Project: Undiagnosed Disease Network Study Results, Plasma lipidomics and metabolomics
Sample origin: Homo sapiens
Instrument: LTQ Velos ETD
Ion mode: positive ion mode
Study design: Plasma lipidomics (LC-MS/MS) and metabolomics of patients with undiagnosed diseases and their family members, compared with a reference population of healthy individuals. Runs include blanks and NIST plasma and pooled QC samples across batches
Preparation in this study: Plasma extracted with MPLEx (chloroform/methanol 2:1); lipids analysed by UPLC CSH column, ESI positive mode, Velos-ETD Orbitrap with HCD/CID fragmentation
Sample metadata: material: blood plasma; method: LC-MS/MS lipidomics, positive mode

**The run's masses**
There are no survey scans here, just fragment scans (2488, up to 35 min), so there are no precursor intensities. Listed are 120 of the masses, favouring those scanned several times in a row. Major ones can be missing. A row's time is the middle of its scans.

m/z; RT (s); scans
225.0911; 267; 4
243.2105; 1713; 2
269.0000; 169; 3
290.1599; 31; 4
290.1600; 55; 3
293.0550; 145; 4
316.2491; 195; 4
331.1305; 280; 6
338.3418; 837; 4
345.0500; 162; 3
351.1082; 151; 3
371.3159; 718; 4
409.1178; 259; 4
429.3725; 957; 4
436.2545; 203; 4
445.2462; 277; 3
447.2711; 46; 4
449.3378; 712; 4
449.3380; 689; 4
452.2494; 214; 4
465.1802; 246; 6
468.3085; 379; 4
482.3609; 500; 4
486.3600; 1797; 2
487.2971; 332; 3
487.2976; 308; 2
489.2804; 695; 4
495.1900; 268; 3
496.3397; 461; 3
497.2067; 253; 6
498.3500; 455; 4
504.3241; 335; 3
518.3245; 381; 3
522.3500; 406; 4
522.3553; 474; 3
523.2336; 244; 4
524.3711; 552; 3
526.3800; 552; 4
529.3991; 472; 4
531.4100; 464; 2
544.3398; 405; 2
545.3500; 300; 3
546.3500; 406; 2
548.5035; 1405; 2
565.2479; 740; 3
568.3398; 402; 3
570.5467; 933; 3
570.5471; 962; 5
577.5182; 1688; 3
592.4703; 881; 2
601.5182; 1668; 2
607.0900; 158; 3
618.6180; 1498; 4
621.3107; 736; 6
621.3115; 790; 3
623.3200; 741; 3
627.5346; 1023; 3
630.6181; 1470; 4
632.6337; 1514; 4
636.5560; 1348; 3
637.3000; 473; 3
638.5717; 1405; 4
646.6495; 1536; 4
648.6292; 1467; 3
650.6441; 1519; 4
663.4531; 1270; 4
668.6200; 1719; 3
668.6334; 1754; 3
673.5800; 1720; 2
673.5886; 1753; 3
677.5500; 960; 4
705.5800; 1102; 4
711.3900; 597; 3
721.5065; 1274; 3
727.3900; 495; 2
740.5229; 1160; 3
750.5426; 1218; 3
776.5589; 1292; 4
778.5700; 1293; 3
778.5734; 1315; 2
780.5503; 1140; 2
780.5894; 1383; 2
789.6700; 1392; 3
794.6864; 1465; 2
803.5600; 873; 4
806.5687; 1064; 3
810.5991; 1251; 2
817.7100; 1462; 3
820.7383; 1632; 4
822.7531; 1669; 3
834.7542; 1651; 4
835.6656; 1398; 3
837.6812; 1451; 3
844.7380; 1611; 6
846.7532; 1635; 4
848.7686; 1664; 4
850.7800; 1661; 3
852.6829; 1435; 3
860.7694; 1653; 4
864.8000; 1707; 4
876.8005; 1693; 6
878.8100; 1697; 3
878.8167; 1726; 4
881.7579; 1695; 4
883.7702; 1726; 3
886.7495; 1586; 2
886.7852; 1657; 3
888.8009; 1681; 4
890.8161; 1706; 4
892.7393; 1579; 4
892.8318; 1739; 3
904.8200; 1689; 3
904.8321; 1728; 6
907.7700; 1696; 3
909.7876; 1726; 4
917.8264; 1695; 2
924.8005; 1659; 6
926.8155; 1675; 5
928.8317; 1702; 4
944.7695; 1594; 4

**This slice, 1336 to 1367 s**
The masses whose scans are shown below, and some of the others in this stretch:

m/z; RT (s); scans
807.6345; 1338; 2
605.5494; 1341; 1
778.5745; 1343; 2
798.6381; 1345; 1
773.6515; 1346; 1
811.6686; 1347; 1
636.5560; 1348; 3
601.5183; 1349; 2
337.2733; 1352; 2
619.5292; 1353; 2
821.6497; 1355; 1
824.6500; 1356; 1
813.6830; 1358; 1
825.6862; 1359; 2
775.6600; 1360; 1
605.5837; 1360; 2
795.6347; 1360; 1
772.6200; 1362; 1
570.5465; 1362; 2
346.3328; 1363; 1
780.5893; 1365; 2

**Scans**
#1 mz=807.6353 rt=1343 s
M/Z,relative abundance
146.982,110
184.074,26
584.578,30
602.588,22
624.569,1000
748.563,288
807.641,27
Tentatively the lipid SM 40:2;O2 (C45H89N2O6P, [M+Na]+).
Fragment ions: 807.641 C45H89N2NaO6P+ (precursor); 748.563 C42H80NNaO6P+ loss of C3H9N; 146.982 C2H5NaO4P+

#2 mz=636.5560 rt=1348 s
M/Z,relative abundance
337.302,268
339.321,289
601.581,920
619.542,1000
Ion formula probably C39H74NO5+. A better scan would help confirm this. Much of the strong signal is not assigned to this ion.

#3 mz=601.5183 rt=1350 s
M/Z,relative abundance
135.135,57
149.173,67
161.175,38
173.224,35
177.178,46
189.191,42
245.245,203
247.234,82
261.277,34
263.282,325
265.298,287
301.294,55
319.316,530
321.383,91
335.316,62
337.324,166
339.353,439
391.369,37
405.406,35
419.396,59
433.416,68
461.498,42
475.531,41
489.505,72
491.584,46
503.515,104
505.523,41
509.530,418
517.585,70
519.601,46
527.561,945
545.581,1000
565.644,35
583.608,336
Ion formula probably C39H69O4+.

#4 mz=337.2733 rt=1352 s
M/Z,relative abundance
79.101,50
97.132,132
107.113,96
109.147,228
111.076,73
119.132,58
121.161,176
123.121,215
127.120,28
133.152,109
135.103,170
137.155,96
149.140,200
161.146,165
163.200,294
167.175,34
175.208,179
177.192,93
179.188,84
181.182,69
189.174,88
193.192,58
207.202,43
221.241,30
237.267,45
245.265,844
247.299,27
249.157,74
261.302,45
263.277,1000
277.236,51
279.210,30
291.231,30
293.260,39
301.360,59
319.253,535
Ion formula probably C21H37O3+. A better scan would help confirm this.

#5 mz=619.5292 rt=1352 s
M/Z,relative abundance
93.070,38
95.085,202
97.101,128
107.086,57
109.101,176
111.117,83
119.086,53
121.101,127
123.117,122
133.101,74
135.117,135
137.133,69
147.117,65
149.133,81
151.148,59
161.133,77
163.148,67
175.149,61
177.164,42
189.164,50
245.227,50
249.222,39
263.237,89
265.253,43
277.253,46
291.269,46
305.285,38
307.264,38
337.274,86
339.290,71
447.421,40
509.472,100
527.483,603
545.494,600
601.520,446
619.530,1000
Ion formula probably C39H71O5+.
Fragment ions: 619.530 C39H71O5+ (precursor); 601.520 C39H69O4+ loss of H2O; 545.494 C36H65O3+ loss of C3H6O2; 527.483 C36H63O2+ loss of C3H8O3; 509.472 C36H61O+; 447.421 C30H55O2+; 339.290 C21H39O3+; 337.274 C21H37O3+; 307.264 C20H35O2+; 305.285 C21H37O+; 291.269 C20H35O+; 277.253 C19H33O+; 265.253 C18H33O+; 263.237 C18H31O+; 249.222 C17H29O+; 245.227 C18H29+; 189.164 C14H21+; 177.164 C13H21+; 175.149 C13H19+; 163.148 C12H19+; 161.133 C12H17+; 151.148 C11H19+; 149.133 C11H17+; 147.117 C11H15+; 137.133 C10H17+; 135.117 C10H15+; 133.101 C10H13+; 123.117 C9H15+; 121.101 C9H13+; 119.086 C9H11+; 111.117 C8H15+; 109.101 C8H13+; 107.086 C8H11+; 97.101 C7H13+; 95.085 C7H11+; 93.070 C7H9+

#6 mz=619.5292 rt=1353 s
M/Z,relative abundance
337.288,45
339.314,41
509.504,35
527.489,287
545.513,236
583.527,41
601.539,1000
Ion formula probably C39H71O5+. This ion alone may not settle the call. Much of the strong signal is not assigned to this ion.

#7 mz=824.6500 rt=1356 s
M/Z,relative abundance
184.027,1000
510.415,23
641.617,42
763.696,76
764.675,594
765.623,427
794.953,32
Ion formula probably C48H91NO7P+. A better scan would help confirm this.

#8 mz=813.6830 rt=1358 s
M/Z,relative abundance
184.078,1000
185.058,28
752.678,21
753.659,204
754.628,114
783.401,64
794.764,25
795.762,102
Ion formula probably C47H94N2O6P+. Much of the strong signal is not assigned to this ion.

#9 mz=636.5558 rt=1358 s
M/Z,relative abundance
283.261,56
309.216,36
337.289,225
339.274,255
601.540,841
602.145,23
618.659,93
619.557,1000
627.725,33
Ion formula probably C39H74NO5+. A better scan would help confirm this.

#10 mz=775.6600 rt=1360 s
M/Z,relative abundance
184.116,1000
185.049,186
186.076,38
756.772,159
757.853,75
Ion formula probably C44H90N2O6P+. The selected precursor is its M+2 isotope peak.

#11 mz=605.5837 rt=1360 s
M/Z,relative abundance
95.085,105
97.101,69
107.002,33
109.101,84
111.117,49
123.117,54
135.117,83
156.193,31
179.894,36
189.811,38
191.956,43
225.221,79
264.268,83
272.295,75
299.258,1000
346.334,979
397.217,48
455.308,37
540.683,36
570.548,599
Likely inorganic or metal-containing ion. A better scan would help confirm this.

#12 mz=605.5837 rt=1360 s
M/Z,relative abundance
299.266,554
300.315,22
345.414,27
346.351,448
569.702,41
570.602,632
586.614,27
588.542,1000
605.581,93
Likely inorganic or metal-containing ion. A better scan would help confirm this.

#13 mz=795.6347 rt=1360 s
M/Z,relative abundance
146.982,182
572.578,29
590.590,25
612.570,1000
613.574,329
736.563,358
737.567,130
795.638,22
Ion C44H89N2NaO6P+, likely [M+Na]+ of C44H89N2O6P; structure open. Likely class: Sphingolipids.
Fragment ions: 795.638 C44H89N2NaO6P+ (precursor); 736.563 C41H80NNaO6P+ loss of C3H9N; 146.982 C2H5NaO4P+

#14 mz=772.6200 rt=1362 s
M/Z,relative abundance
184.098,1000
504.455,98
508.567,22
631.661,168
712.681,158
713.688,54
Ion formula probably C44H87NO7P+.

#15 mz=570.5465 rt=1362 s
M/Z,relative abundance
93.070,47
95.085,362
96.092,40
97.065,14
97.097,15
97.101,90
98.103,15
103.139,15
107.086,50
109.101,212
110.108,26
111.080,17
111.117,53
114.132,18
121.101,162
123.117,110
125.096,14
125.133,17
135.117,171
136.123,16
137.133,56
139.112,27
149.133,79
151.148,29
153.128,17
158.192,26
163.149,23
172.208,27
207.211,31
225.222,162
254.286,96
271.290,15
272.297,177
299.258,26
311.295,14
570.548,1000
By mass alone: 163.149 C12H19+, 151.148 C11H19+, 149.133 C11H17+, 139.112 C9H15O+, 137.133 C10H17+, 135.117 C10H15+, 123.117 C9H15+, 121.101 C9H13+, 111.117 C8H15+, 109.101 C8H13+, 107.086 C8H11+, 97.101 C7H13+, 95.085 C7H11+, 93.070 C7H9+.

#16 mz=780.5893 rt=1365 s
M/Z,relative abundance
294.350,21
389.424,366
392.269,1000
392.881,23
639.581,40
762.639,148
Ion formula probably C45H83NO7P+. A better scan would help confirm this.
Fragment ions: 639.581 C40H80O3P+

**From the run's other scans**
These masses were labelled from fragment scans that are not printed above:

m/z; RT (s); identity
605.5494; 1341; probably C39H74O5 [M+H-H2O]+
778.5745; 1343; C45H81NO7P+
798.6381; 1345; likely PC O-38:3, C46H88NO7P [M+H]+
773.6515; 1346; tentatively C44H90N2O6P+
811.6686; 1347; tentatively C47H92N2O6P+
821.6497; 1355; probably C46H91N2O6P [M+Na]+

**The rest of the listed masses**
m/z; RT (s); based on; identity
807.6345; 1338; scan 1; tentatively SM 40:2;O2, C45H89N2O6P [M+Na]+
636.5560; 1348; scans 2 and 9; tentatively C39H74NO5+ (the spectrum may be mixed)
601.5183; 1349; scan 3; tentatively C39H69O4+
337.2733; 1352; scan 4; tentatively C21H37O3+
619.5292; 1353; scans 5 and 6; tentatively C39H71O5+
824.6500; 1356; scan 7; tentatively C48H91NO7P+
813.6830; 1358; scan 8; tentatively C47H94N2O6P+ (the spectrum may be mixed)
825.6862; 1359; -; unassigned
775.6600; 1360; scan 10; perhaps an isotope peak of C44H90N2O6P+
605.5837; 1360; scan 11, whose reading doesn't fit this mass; unassigned
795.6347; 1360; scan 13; probably C44H89N2O6P [M+Na]+
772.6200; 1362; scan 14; tentatively C44H87NO7P+
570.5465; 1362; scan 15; unassigned
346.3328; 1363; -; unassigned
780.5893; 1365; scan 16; tentatively C45H83NO7P+